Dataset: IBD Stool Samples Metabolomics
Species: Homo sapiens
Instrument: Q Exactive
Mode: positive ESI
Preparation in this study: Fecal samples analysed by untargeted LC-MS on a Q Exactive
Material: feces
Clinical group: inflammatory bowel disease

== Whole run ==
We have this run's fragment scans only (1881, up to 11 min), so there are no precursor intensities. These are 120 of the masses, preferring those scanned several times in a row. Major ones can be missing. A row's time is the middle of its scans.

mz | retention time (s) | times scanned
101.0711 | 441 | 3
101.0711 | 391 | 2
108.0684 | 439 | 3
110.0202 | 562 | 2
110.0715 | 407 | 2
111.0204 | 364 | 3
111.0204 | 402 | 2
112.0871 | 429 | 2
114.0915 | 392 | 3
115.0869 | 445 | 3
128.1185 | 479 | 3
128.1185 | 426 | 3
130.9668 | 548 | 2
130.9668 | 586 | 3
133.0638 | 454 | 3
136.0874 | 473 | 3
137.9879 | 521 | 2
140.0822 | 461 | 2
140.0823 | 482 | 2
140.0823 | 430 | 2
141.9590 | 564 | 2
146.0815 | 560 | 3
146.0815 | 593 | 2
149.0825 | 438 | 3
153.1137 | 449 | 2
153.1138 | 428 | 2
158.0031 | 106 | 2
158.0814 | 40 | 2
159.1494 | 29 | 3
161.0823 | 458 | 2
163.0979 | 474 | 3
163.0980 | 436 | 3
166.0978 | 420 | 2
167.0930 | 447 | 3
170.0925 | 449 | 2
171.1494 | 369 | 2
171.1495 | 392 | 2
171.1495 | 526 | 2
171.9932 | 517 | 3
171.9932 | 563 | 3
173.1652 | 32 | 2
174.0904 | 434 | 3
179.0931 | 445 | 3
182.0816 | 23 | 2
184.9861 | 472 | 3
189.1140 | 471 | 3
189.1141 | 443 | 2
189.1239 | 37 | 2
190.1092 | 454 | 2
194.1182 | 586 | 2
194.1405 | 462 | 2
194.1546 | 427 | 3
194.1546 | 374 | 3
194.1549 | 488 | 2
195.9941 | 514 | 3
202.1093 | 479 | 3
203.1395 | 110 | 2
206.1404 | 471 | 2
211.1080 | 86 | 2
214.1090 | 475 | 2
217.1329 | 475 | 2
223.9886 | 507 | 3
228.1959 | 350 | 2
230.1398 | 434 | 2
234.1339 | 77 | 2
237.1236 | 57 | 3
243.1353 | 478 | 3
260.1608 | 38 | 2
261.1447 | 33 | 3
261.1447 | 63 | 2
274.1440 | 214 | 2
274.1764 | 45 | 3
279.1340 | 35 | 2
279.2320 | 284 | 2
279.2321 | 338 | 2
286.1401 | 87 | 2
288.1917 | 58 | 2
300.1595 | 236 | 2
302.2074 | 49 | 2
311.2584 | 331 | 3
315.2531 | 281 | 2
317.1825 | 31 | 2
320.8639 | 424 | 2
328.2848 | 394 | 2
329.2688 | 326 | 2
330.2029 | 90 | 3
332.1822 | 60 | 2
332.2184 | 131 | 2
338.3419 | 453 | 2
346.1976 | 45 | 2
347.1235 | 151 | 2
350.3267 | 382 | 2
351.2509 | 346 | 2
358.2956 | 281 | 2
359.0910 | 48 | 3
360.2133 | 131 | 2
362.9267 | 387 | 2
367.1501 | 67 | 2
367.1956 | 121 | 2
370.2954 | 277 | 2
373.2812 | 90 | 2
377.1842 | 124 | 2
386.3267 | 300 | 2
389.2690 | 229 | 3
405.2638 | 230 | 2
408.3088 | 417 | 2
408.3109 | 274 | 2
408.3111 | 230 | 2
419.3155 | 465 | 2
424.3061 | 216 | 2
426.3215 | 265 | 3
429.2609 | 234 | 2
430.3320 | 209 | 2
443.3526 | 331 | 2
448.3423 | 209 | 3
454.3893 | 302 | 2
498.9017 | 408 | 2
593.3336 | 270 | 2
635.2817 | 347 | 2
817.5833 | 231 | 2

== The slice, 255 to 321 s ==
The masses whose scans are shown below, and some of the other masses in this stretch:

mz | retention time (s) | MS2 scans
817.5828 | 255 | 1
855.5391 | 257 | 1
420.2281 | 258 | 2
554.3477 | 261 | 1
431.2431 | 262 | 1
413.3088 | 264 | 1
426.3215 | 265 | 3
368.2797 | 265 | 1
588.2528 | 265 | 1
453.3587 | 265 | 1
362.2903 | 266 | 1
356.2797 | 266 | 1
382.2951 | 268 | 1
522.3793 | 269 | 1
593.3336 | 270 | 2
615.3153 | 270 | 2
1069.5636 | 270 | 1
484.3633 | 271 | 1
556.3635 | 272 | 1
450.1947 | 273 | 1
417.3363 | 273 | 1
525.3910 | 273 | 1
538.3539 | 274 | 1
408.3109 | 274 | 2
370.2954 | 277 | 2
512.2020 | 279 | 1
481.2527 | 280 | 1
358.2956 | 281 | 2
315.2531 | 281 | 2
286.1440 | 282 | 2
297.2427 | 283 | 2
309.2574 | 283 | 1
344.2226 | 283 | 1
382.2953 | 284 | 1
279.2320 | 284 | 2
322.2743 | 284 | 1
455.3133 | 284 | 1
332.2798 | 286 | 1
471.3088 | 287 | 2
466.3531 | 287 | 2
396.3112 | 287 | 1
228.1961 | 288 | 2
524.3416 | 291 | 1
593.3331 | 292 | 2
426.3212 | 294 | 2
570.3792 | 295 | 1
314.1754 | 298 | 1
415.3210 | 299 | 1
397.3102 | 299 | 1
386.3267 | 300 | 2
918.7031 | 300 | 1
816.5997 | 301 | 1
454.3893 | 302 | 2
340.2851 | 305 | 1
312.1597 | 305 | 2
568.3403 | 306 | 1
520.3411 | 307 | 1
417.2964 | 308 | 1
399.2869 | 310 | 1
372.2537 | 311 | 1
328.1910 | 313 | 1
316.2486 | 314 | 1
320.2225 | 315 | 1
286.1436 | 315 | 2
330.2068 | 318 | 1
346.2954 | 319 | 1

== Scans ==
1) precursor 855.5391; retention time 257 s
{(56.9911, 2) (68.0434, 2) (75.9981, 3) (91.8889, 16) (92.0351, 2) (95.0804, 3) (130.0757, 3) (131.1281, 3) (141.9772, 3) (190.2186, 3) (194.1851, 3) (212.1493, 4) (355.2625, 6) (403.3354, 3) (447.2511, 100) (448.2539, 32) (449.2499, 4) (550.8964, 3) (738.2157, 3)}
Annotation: Ion formula C48H80KO10+; adduct and structure open. Another ion of the same compound would help confirm this. Confidence 0.98.
Peaks: 447.2511 C24H40KO5+

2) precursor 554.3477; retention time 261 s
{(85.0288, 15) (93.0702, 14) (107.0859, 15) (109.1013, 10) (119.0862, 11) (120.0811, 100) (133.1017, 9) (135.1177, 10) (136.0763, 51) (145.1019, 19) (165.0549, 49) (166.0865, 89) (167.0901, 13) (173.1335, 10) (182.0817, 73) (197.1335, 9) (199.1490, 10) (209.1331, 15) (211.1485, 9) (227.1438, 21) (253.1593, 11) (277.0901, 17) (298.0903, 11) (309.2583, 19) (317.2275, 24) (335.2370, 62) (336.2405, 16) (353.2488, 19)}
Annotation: C33H48NO6+; most likely C33H47NO6 as [M+H]+. No structure assigned. Confidence 0.92. Likely class: Steroids and steroid derivatives.
Candidates for C33H47NO6 [M+H]+, with the chance of each: CC(CCC(=O)NC(Cc1ccccc1)C(=O)O)C1CCC2C3C(=O)CC4CC(O)CCC4(C)C3CC(O)C12C (in silico) 13%; none of these 87%
Peaks: 353.2488 C24H33O2+; 335.2370 C24H31O+; 317.2275 C24H29+; 309.2583 C23H33+; 277.0901 C21H11N+•; 253.1593 C18H21O+; 227.1438 C16H19O+; 211.1485 C16H19+; 209.1331 C16H17+; 199.1490 C15H19+; 197.1335 C15H17+; 182.0817 C9H12NO3+; 173.1335 C13H17+; 166.0865 C9H12NO2+; 165.0549 C9H9O3+; 145.1019 C11H13+; 136.0763 C8H10NO+; 135.1177 C10H15+; 133.1017 C10H13+; 120.0811 C8H10N+; 119.0862 C9H11+; 109.1013 C8H13+; 107.0859 C8H11+; 93.0702 C7H9+; 85.0288 C4H5O2+

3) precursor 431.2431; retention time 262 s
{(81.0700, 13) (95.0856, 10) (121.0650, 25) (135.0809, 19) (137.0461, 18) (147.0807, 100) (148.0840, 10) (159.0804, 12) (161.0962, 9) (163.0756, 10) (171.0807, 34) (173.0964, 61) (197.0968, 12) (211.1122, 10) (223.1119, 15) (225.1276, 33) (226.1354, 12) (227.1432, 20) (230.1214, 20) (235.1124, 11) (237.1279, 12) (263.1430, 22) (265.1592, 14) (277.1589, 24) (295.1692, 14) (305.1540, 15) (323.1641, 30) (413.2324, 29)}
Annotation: Budesonide, CCCC1OC2CC3C4CCC5=CC(=O)C=CC5(C)C4C(O)CC3(C)C2(C(=O)CO)O1 or a close isomer (C25H34O6, [M+H]+). Confidence 0.90. Likely class: Steroids and steroid derivatives.
Candidates for C25H34O6 [M+H]+, with the chance of each: Budesonide, CCCC1OC2CC3C4CCC5=CC(=O)C=CC5(C)C4C(O)CC3(C)C2(C(=O)CO)O1 32%; CCCC1OCC2(O)C(=O)C3(C)CC(O)C4C(CCC5=CC(=O)C=CC54C)C3CC2O1 11%; CCCC1OC2CC3C4CCC5=CC(=O)C=CC5(C)C4C(O)CC3(C)C(=O)C2(CO)O1 8%; CCCC1OC2(CC3C4CCC5=CC(=O)C=CC5(C)C4C(O)CC3(C)C2C(=O)CO)O1 7%; CC12C=CC(=O)C=C1CCC1C2C(O)CC2(C)C1CC1OCCCCOC12C(=O)CO 4%; none of these 38%
Peaks: 413.2324 C25H33O5+; 295.1692 C20H23O2+; 265.1592 C19H21O+; 237.1279 C17H17O+; 235.1124 C17H15O+; 227.1432 C16H19O+; 226.1354 C16H18O+•; 225.1276 C16H17O+; 223.1119 C16H15O+; 211.1122 C15H15O+; 197.0968 C14H13O+; 173.0964 C12H13O+; 171.0807 C12H11O+; 163.0756 C10H11O2+; 161.0962 C11H13O+; 159.0804 C11H11O+; 147.0807 C10H11O+; 135.0809 C9H11O+; 121.0650 C8H9O+; 95.0856 C7H11+; 81.0700 C6H9+

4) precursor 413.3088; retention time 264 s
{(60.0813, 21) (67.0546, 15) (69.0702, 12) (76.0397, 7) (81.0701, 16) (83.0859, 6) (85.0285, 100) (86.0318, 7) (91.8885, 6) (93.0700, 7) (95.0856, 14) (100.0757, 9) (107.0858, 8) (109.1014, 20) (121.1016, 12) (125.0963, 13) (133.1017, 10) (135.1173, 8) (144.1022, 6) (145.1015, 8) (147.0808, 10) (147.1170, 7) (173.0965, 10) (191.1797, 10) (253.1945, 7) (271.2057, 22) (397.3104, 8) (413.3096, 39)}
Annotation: Small ions: 147.1170 C11H15+, 145.1015 C11H13+, 144.1022 C7H14NO2+, 135.1173 C10H15+, 133.1017 C10H13+, 125.0963 C8H13O+, 121.1016 C9H13+, 109.1014 C8H13+, 107.0858 C8H11+, 100.0757 C5H10NO+, 95.0856 C7H11+, 93.0700 C7H9+, 85.0285 C4H5O2+, 83.0859 C6H11+, 81.0701 C6H9+, 76.0397 C2H6NO2+, 69.0702 C5H9+, 67.0546 C5H7+, 60.0813 C3H10N+. Possible markers: 85.0285 (the acylcarnitine marker). No confident formula. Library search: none.

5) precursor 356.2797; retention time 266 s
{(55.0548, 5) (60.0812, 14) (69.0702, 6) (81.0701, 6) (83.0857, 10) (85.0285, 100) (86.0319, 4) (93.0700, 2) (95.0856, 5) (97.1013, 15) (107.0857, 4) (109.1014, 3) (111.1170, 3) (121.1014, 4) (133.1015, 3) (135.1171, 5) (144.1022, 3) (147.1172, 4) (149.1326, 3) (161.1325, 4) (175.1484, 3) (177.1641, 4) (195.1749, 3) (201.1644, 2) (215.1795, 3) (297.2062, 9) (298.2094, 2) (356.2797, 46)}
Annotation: acylcarnitine; CAR 13:1; C20H37NO4; [M+H]+. The chain is known only by its carbons and double bonds.
Peaks: 356.2797 C20H38NO4+ (precursor); 297.2062 C17H29O4+; 161.1325 C12H17+; 135.1171 C10H15+; 121.1014 C9H13+; 97.1013 C7H13+; 95.0856 C7H11+; 85.0285 C4H5O2+; 83.0857 C6H11+; 81.0701 C6H9+; 69.0702 C5H9+; 60.0812 C3H10N+; 55.0548 C4H7+

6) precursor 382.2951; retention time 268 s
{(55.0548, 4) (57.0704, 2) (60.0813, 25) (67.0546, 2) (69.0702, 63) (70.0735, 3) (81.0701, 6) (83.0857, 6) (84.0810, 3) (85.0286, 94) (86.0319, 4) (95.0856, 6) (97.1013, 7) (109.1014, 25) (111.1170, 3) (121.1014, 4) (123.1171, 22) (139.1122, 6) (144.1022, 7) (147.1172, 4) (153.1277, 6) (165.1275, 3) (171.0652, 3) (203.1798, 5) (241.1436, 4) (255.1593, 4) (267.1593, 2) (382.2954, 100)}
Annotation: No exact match. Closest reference: CAR 18:2 ([M+H]+ 424.3421), shifted by -42.0470 (-C3H6). (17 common, 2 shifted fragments) That gives C22H39NO4 ([M+H]+). Probably C3H6 fewer (shorter chain); the site is not known. The formula is firmer than the structure.
Peaks: 382.2954 C22H40NO4+ (precursor); 203.1798 C15H23+; 147.1172 C11H15+; 144.1022 C7H14NO2+; 123.1171 C9H15+; 121.1014 C9H13+; 111.1170 C8H15+; 109.1014 C8H13+; 97.1013 C7H13+; 95.0856 C7H11+; 85.0286 C4H5O2+; 83.0857 C6H11+; 81.0701 C6H9+; 69.0702 C5H9+; 67.0546 C5H7+; 60.0813 C3H10N+; 57.0704 C4H9+; 55.0548 C4H7+

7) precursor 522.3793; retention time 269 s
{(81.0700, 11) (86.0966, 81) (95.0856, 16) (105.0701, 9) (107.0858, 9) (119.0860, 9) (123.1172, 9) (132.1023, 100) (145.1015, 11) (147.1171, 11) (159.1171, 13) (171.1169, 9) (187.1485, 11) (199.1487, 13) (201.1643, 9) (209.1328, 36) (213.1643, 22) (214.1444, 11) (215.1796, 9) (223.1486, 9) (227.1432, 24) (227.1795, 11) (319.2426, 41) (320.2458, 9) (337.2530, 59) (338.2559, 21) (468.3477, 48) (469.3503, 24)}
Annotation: Leucocholic acid, CC(C)CC(NC(=O)CCC(C)C1CCC2C3C(O)CC4CC(O)CCC4(C)C3CC(O)C12C)C(=O)O or a close isomer (C30H51NO6, [M+H]+). Confidence 0.93. Likely class: Steroids and steroid derivatives.
Candidates for C30H51NO6 [M+H]+, with the chance of each: Leucocholic acid, CC(C)CC(NC(=O)CCC(C)C1CCC2C3C(O)CC4CC(O)CCC4(C)C3CC(O)C12C)C(=O)O 8%; Ile-CA, CCC(C)C(NC(=O)CCC(C)C1CCC2C3C(O)CC4CC(O)CCC4(C)C3CC(O)C12C)C(=O)O 6%; CC(CCC(=O)NCCCCCC(=O)O)C1CCC2C3C(O)CC4CC(O)CCC4(C)C3CC(O)C12C 6%; CCC(C)C(NC(=O)CCC(C)C1CCC2C3CC(O)C4CC(O)CCC4(C)C3CC(O)C12C)C(=O)O 3%; COC(=O)C(NC(=O)CCC(C)C1CCC2C3C(O)CC4CC(O)CCC4(C)C3CC(O)C12C)C(C)C 3%; none of these 74%
Peaks: 468.3477 C30H46NO3+; 227.1795 C17H23+; 227.1432 C16H19O+; 223.1486 C17H19+; 215.1796 C16H23+; 214.1444 C11H20NO3+; 213.1643 C16H21+; 209.1328 C16H17+; 201.1643 C15H21+; 199.1487 C15H19+; 187.1485 C14H19+; 171.1169 C13H15+; 159.1171 C12H15+; 147.1171 C11H15+; 145.1015 C11H13+; 132.1023 C6H14NO2+; 123.1172 C9H15+; 119.0860 C9H11+; 107.0858 C8H11+; 105.0701 C8H9+; 95.0856 C7H11+; 86.0966 C5H12N+; 81.0700 C6H9+

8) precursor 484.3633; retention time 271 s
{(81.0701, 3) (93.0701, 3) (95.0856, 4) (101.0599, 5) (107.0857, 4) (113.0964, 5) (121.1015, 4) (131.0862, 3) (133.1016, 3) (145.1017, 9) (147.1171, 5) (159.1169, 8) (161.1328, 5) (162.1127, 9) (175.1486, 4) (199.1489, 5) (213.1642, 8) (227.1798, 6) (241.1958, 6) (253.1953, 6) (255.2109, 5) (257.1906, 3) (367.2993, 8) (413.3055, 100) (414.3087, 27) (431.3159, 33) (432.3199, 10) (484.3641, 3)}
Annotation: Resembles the [M+NH4]+ spectrum of trihydroxycholestanoic acid (CC(CCCC(C)C1CCC2C3C(O)CC4CC(O)CCC4(C)C3CC(O)C12C)C(=O)O, m/z 468.3684); the precursor differs by +O. (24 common, 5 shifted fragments) Ion C27H50NO6+, neutral C27H46O6. Suggests an extra oxygen (hydroxylated or oxidized form). The link is tentative.
Peaks: 484.3641 C27H50NO6+ (precursor); 431.3159 C27H43O4+; 413.3055 C27H41O3+; 257.1906 C18H25O+; 255.2109 C19H27+; 253.1953 C19H25+; 241.1958 C18H25+; 227.1798 C17H23+; 213.1642 C16H21+; 199.1489 C15H19+; 161.1328 C12H17+; 159.1169 C12H15+; 147.1171 C11H15+; 145.1017 C11H13+; 133.1016 C10H13+; 131.0862 C10H11+; 121.1015 C9H13+; 113.0964 C7H13O+; 107.0857 C8H11+; 95.0856 C7H11+; 93.0701 C7H9+; 81.0701 C6H9+

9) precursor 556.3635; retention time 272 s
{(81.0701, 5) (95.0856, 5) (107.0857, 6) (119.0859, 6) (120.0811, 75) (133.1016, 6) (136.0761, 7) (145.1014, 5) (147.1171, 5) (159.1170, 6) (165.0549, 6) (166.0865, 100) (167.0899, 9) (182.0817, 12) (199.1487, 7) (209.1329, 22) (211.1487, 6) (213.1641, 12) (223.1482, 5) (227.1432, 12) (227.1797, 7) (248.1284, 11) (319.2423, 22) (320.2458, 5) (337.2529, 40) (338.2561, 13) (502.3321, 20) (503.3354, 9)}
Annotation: Putatively Phe-CA (C33H49NO6, [M+H]+): CC(CCC(=O)NC(Cc1ccccc1)C(=O)O)C1CCC2C3C(O)CC4CC(O)CCC4(C)C3CC(O)C12C Stereochemistry is not determined.
Peaks: 502.3321 C33H44NO3+; 337.2529 C24H33O+; 319.2423 C24H31+; 248.1284 C14H18NO3+ from *C(C)CCC(=O)NC(Cc1ccccc1)C(=O)O; 227.1797 C17H23+; 227.1432 C16H19O+; 223.1482 C17H19+; 213.1641 C16H21+; 211.1487 C16H19+; 209.1329 C16H17+; 199.1487 C15H19+; 166.0865 C9H12NO2+ from *NC(Cc1ccccc1)C(=O)O; 159.1170 C12H15+; 147.1171 C11H15+; 145.1014 C11H13+; 133.1016 C10H13+; 120.0811 C8H10N+ phenylalanine immonium; 119.0859 C9H11+; 107.0857 C8H11+; 95.0856 C7H11+

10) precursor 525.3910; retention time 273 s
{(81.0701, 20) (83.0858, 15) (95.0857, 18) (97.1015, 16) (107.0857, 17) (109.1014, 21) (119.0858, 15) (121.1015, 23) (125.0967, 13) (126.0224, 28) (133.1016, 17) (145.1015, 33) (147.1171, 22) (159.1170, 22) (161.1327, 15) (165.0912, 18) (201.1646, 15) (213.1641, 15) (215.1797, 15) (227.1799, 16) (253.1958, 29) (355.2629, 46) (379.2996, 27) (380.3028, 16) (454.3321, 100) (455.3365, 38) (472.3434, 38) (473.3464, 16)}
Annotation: C29H53N2O6+; most likely C29H49NO6 as [M+NH4]+. No structure assigned. Confidence 0.83. Likely class: Steroids and steroid derivatives.
Peaks: 472.3434 C29H46NO4+; 454.3321 C29H44NO3+; 380.3028 C19H42NO6+; 379.2996 C27H39O+; 253.1958 C19H25+; 227.1799 C17H23+; 215.1797 C16H23+; 213.1641 C16H21+; 201.1646 C15H21+; 165.0912 C10H13O2+; 161.1327 C12H17+; 159.1170 C12H15+; 147.1171 C11H15+; 145.1015 C11H13+; 133.1016 C10H13+; 125.0967 C8H13O+; 121.1015 C9H13+; 119.0858 C9H11+; 109.1014 C8H13+; 107.0857 C8H11+; 97.1015 C7H13+; 95.0857 C7H11+; 83.0858 C6H11+; 81.0701 C6H9+

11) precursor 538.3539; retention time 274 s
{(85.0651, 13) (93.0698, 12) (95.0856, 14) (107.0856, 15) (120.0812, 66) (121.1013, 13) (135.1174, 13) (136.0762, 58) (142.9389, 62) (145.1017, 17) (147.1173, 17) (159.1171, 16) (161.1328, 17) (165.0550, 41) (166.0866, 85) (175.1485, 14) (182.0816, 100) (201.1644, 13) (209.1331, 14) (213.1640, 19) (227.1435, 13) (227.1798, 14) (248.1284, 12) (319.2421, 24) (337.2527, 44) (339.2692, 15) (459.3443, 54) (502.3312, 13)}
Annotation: Comes out with scan 9, and the two masses fit one molecule, C33H49NO6, as [M+H]+ there and [M+H-H2O]+ here. So this ion is probably C33H48NO5+.
Peaks: 502.3312 C33H44NO3+; 339.2692 C24H35O+; 337.2527 C24H33O+; 319.2421 C24H31+; 248.1284 C14H18NO3+; 227.1798 C17H23+; 227.1435 C16H19O+; 213.1640 C16H21+; 209.1331 C16H17+; 201.1644 C15H21+; 182.0816 C9H12NO3+; 175.1485 C13H19+; 166.0866 C9H12NO2+; 165.0550 C9H9O3+; 161.1328 C12H17+; 159.1171 C12H15+; 147.1173 C11H15+; 145.1017 C11H13+; 136.0762 C8H10NO+; 135.1174 C10H15+; 121.1013 C9H13+; 120.0812 C8H10N+; 107.0856 C8H11+; 95.0856 C7H11+; 93.0698 C7H9+

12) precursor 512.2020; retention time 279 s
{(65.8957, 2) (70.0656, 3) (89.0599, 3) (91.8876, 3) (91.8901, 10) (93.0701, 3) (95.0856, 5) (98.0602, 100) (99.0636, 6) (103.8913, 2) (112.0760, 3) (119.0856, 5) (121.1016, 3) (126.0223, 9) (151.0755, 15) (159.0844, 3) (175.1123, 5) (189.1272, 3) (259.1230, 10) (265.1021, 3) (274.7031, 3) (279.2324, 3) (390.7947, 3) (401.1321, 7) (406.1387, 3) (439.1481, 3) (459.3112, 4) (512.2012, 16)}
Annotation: Small ions: 119.0856 C9H11+, 98.0602 C5H8NO+. No confident formula. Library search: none.

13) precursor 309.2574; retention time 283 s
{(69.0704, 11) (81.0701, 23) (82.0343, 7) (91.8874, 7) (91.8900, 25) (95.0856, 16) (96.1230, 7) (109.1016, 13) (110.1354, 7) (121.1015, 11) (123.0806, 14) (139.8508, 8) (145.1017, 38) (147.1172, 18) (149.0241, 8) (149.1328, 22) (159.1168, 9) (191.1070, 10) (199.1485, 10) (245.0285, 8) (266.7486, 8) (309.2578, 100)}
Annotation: Ion formula C23H33+; adduct and structure open. Possibly formed in the source. Confidence 0.93.
Peaks: 309.2578 C23H33+ (precursor); 199.1485 C15H19+; 159.1168 C12H15+; 149.1328 C11H17+; 147.1172 C11H15+; 145.1017 C11H13+; 121.1015 C9H13+; 109.1016 C8H13+; 95.0856 C7H11+; 81.0701 C6H9+; 69.0704 C5H9+

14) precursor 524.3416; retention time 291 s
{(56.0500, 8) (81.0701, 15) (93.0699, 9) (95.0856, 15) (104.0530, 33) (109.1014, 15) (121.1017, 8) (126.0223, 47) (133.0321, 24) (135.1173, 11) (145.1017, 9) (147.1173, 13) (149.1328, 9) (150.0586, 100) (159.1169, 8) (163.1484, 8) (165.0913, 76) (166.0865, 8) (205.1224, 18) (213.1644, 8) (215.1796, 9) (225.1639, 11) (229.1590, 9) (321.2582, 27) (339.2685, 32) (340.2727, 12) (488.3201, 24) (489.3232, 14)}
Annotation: C29H50NO5S+; most likely C29H49NO5S as [M+H]+. No structure assigned. Confidence 0.93. Likely class: Steroids and steroid derivatives.
Candidates for C29H49NO5S [M+H]+, with the chance of each: Met-DCA, CSCCC(NC(=O)CCC(C)C1CCC2C3CCC4CC(O)CCC4(C)C3CC(O)C12C)C(=O)O 22%; none of these 78%
Peaks: 488.3201 C29H46NO3S+; 339.2685 C24H35O+; 229.1590 C16H21O+; 225.1639 C17H21+; 215.1796 C16H23+; 213.1644 C16H21+; 205.1224 C13H17O2+; 166.0865 C9H12NO2+; 165.0913 C10H13O2+; 163.1484 C12H19+; 159.1169 C12H15+; 150.0586 C5H12NO2S+; 149.1328 C11H17+; 147.1173 C11H15+; 145.1017 C11H13+; 135.1173 C10H15+; 133.0321 C5H9O2S+; 126.0223 C2H8NO3S+; 121.1017 C9H13+; 109.1014 C8H13+; 104.0530 C4H10NS+; 95.0856 C7H11+; 93.0699 C7H9+; 81.0701 C6H9+; 56.0500 C3H6N+

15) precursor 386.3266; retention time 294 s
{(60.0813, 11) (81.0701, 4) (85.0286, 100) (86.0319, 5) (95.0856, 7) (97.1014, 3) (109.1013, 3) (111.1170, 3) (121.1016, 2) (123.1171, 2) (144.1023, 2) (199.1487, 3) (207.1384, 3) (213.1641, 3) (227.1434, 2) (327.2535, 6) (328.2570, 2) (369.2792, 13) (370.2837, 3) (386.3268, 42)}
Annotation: Lipid: CAR 15:0 (C22H43NO4, [M+H]+). The spectrum gives chain length, not branching or attachment site.
Peaks: 386.3268 C22H44NO4+ (precursor); 327.2535 C19H35O4+; 95.0856 C7H11+; 85.0286 C4H5O2+; 81.0701 C6H9+; 60.0813 C3H10N+

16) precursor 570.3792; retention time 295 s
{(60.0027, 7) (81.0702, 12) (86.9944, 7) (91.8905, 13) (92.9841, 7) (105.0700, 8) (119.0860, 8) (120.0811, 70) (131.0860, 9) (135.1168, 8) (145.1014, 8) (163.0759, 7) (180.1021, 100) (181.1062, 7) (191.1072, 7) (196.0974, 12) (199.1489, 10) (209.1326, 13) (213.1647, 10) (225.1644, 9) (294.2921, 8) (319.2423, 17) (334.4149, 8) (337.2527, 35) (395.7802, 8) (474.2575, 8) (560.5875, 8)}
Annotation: C34H52NO6+; most likely C34H51NO6 as [M+H]+. No structure assigned. Confidence 0.93. Likely class: Steroids and steroid derivatives.
Candidates for C34H51NO6 [M+H]+, with the chance of each: COC(=O)C(Cc1ccccc1)NC(=O)CCC(C)C1CCC2C3C(O)CC4CC(O)CCC4(C)C3CC(O)C12C 51%; none of these 49%
Peaks: 337.2527 C24H33O+; 319.2423 C24H31+; 225.1644 C17H21+; 213.1647 C16H21+; 209.1326 C16H17+; 199.1489 C15H19+; 196.0974 C10H14NO3+; 191.1072 C12H15O2+; 180.1021 C10H14NO2+; 163.0759 C10H11O2+; 145.1014 C11H13+; 135.1168 C10H15+; 131.0860 C10H11+; 120.0811 C8H10N+; 119.0860 C9H11+; 105.0700 C8H9+; 81.0702 C6H9+

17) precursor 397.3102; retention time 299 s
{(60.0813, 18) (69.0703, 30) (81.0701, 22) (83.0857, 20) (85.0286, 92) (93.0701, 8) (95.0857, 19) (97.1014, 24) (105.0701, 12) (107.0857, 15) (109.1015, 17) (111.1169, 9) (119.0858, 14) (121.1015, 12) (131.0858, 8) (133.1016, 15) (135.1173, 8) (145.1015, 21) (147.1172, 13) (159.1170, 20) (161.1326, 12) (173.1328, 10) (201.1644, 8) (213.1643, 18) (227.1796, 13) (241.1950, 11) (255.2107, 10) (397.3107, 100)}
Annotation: Ion formula C27H41O2+; adduct and structure open. Confidence 0.91.
Peaks: 397.3107 C27H41O2+ (precursor); 255.2107 C19H27+; 241.1950 C18H25+; 227.1796 C17H23+; 213.1643 C16H21+; 201.1644 C15H21+; 173.1328 C13H17+; 161.1326 C12H17+; 159.1170 C12H15+; 147.1172 C11H15+; 145.1015 C11H13+; 135.1173 C10H15+; 133.1016 C10H13+; 131.0858 C10H11+; 121.1015 C9H13+; 119.0858 C9H11+; 111.1169 C8H15+; 109.1015 C8H13+; 107.0857 C8H11+; 105.0701 C8H9+; 97.1014 C7H13+; 95.0857 C7H11+; 93.0701 C7H9+; 85.0286 C4H5O2+; 83.0857 C6H11+; 81.0701 C6H9+; 69.0703 C5H9+

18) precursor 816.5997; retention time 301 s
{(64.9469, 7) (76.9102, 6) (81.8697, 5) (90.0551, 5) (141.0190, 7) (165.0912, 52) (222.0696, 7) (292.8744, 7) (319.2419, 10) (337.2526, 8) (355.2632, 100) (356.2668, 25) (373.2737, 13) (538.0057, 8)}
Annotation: Small ions: 141.0190 C6H5O4+, 90.0551 C3H8NO2+. No confident formula. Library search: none.

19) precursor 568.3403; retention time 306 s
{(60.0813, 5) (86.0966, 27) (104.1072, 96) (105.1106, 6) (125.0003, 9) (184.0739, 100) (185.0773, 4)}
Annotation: Fragments are those of a lysophosphatidylcholine. Mass fits LPC 22:6, C30H50NO7P, as [M+H]+.
Peaks: 184.0739 C5H15NO4P+; 125.0003 C2H6O4P+; 104.1072 C5H14NO+; 86.0966 C5H12N+; 60.0813 C3H10N+

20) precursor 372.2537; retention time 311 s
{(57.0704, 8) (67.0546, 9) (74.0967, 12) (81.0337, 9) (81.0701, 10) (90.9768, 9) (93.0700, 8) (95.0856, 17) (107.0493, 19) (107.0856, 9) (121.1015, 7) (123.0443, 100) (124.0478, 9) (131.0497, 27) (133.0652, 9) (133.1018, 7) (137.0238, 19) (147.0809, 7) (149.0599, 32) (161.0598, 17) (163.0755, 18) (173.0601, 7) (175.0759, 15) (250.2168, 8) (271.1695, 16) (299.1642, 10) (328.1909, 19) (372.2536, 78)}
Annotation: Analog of guineensine (CC(C)CNC(=O)C=CC=CCCCCCCC=Cc1ccc2c(c1)OCO2); mass difference -12.0000, -C. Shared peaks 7, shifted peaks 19. Ion C23H34NO3+, neutral C23H33NO3. The formula is firmer than the structure.
Peaks: 372.2536 C23H34NO3+ (precursor); 299.1642 C19H23O3+; 271.1695 C18H23O2+; 175.0759 C11H11O2+; 173.0601 C11H9O2+; 163.0755 C10H11O2+; 161.0598 C10H9O2+; 149.0599 C9H9O2+; 133.0652 C9H9O+; 131.0497 C9H7O+; 123.0443 C7H7O2+; 107.0493 C7H7O+; 95.0856 C7H11+; 93.0700 C7H9+; 81.0701 C6H9+; 81.0337 C5H5O+; 74.0967 C4H12N+; 67.0546 C5H7+; 57.0704 C4H9+

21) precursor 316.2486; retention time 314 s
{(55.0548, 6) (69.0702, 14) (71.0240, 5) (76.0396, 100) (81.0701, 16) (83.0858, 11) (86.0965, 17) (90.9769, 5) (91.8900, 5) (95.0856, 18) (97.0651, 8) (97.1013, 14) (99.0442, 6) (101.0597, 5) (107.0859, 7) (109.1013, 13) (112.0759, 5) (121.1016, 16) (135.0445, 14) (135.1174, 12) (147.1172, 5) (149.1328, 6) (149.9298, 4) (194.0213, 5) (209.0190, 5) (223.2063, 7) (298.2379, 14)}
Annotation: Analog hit: 3-hydroxyundecanoyl glycine | CCCCCCCCC(O)CC(=O)NCC(=O)O | [M+H]+ | delta +56.0626 | +C4H8. 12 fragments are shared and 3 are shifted. Ion C17H34NO4+, neutral C17H33NO4. The scaffold is a hypothesis.
Peaks: 298.2379 C17H32NO3+; 223.2063 C15H27O+; 149.1328 C11H17+; 135.1174 C10H15+; 121.1016 C9H13+; 109.1013 C8H13+; 107.0859 C8H11+; 97.1013 C7H13+; 97.0651 C6H9O+; 95.0856 C7H11+; 83.0858 C6H11+; 81.0701 C6H9+; 76.0396 C2H6NO2+; 69.0702 C5H9+; 55.0548 C4H7+

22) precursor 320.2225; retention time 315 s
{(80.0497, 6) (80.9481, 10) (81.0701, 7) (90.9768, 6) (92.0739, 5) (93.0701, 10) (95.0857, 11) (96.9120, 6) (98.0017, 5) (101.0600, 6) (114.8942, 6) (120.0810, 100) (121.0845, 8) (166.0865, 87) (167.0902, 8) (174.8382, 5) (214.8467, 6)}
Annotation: Level 3: C19H29NO3 | [M+H]+ | Phe-C10:0 or isomer | CCCCCCCCCC(=O)NC(Cc1ccccc1)C(=O)O.
Peaks: 166.0865 C9H12NO2+; 120.0810 C8H10N+; 95.0857 C7H11+; 93.0701 C7H9+; 81.0701 C6H9+

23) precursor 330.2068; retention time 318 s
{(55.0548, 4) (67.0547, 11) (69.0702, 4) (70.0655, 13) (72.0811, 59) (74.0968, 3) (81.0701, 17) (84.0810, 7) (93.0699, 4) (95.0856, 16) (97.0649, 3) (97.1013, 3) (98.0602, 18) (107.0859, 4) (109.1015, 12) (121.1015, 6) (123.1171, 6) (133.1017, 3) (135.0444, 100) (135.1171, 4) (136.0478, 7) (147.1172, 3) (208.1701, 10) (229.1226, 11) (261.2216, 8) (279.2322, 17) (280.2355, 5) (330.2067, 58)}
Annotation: Ion formula C20H28NO3+; adduct and structure open. Confidence 1.00. Likely class: Benzodioxoles.
Peaks: 330.2067 C20H28NO3+ (precursor); 229.1226 C15H17O2+; 208.1701 C13H22NO+; 135.0444 C8H7O2+; 123.1171 C9H15+; 121.1015 C9H13+; 109.1015 C8H13+; 98.0602 C5H8NO+; 95.0856 C7H11+; 84.0810 C5H10N+; 81.0701 C6H9+; 72.0811 C4H10N+; 70.0655 C4H8N+; 69.0702 C5H9+; 67.0547 C5H7+

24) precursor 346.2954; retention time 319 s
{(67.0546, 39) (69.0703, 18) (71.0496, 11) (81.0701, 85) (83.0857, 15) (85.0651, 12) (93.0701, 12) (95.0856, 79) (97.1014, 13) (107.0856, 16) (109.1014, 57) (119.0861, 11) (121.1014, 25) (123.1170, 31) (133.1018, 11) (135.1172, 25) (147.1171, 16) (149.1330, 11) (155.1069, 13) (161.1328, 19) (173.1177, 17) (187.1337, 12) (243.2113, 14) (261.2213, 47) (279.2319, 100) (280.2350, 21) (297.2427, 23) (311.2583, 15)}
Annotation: C19H40NO4+; most likely C19H36O4 as [M+NH4]+. No structure assigned. Confidence 0.93.
Peaks: 311.2583 C19H35O3+; 297.2427 C18H33O3+; 279.2319 C18H31O2+; 261.2213 C18H29O+; 243.2113 C18H27+; 187.1337 C10H19O3+; 173.1177 C9H17O3+; 161.1328 C12H17+; 155.1069 C9H15O2+; 149.1330 C11H17+; 147.1171 C11H15+; 135.1172 C10H15+; 133.1018 C10H13+; 123.1170 C9H15+; 121.1014 C9H13+; 119.0861 C9H11+; 109.1014 C8H13+; 107.0856 C8H11+; 97.1014 C7H13+; 95.0856 C7H11+; 93.0701 C7H9+; 85.0651 C5H9O+; 83.0857 C6H11+; 81.0701 C6H9+; 71.0496 C4H7O+; 69.0703 C5H9+; 67.0546 C5H7+

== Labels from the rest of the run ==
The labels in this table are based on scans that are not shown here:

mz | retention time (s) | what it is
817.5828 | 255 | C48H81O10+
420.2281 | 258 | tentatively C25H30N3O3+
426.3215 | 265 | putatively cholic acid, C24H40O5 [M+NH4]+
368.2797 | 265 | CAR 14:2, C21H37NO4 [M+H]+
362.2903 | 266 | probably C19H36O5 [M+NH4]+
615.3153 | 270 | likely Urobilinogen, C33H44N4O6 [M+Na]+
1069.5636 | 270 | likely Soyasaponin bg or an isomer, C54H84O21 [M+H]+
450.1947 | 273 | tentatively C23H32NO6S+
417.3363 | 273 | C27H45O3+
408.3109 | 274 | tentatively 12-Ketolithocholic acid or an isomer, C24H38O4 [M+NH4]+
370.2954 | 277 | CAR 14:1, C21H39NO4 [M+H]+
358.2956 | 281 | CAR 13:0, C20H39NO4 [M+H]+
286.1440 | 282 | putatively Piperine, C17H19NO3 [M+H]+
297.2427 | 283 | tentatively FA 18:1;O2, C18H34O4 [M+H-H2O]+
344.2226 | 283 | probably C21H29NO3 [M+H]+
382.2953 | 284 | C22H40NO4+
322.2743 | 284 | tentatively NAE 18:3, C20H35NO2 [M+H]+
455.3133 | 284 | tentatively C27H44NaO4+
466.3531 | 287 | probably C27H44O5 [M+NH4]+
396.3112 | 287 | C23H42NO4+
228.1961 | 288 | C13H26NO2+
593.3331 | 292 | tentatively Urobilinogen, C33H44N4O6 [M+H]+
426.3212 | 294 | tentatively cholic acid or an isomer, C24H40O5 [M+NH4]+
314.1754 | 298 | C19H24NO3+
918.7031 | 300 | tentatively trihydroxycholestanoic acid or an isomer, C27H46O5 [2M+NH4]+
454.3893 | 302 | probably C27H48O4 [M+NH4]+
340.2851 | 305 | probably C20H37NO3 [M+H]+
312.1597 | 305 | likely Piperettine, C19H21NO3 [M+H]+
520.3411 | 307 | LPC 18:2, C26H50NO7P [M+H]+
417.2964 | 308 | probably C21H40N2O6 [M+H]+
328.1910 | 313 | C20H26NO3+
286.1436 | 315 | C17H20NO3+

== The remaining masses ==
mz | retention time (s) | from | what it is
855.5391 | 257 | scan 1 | probably C48H80KO10+
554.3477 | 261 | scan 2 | probably C33H47NO6 [M+H]+
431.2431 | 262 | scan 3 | Budesonide or an isomer, C25H34O6 [M+H]+
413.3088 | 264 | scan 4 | unassigned
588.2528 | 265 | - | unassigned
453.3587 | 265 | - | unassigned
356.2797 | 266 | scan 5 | CAR 13:1, C20H37NO4 [M+H]+
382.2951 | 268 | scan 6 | probably C22H39NO4 [M+H]+
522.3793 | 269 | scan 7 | Leucocholic acid or an isomer, C30H51NO6 [M+H]+
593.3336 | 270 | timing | probably [M+H]+ of the molecule that gives 615.3153 (likely Urobilinogen)
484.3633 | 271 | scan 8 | probably C27H46O6 [M+NH4]+
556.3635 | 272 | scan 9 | putatively Phe-CA, C33H49NO6 [M+H]+
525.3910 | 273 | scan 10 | probably C29H49NO6 [M+NH4]+
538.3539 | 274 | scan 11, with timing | probably [M+H-H2O]+ of the molecule that gives 556.3635 (putatively Phe-CA)
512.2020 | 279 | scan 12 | unassigned
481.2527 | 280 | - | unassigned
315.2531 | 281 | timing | probably [M+H]+ of the molecule that gives 297.2427 (tentatively FA 18:1;O2)
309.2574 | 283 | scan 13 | probably C23H33+
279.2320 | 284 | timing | probably [M+H-2H2O]+ of the molecule that gives 297.2427 (tentatively FA 18:1;O2)
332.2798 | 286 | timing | probably [M+NH4]+ of the molecule that gives 297.2427 (tentatively FA 18:1;O2)
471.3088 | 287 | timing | probably [M+Na]+ of the molecule that gives 466.3531 (C27H44O5)
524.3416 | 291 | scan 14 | probably C29H49NO5S [M+H]+
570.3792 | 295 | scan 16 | probably C34H51NO6 [M+H]+
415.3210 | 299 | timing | probably [M+H-2H2O]+ of the molecule that gives 918.7031 (tentatively trihydroxycholestanoic acid or an isomer)
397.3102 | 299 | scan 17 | C27H41O2+
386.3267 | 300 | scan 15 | CAR 15:0, C22H43NO4 [M+H]+
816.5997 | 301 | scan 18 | unassigned
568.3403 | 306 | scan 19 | LPC 22:6, C30H50NO7P [M+H]+
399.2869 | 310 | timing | probably [M+H-H2O]+ of the molecule that gives 417.2964 (C21H40N2O6)
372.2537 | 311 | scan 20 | C23H34NO3+
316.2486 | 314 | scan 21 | probably C17H33NO4 [M+H]+
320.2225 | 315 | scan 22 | tentatively Phe-C10:0 or an isomer, C19H29NO3 [M+H]+
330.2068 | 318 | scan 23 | C20H28NO3+
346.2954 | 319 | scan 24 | probably C19H36O4 [M+NH4]+

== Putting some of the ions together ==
- At 270 s, 2 masses probably come from one molecule, likely Urobilinogen (C33H44N4O6): 615.3153 [M+Na]+ and 593.3336 [M+H]+.
- At 272 s, 2 masses probably come from one molecule, putatively Phe-CA (C33H49NO6): 556.3635 [M+H]+ and 538.3539 [M+H-H2O]+.
- At 283 s, 4 masses probably come from one molecule, tentatively FA 18:1;O2 (C18H34O4): 297.2427 [M+H-H2O]+, 315.2531 [M+H]+, 332.2798 [M+NH4]+ and 279.2320 [M+H-2H2O]+.
- At 287 s, 2 masses probably come from one molecule, C27H44O5: 466.3531 [M+NH4]+ and 471.3088 [M+Na]+.
- At 300 s, 2 masses probably come from one molecule, tentatively trihydroxycholestanoic acid or an isomer (C27H46O5): 918.7031 [2M+NH4]+ and 415.3210 [M+H-2H2O]+.
- At 308 s, 2 masses probably come from one molecule, C21H40N2O6: 417.2964 [M+H]+ and 399.2869 [M+H-H2O]+.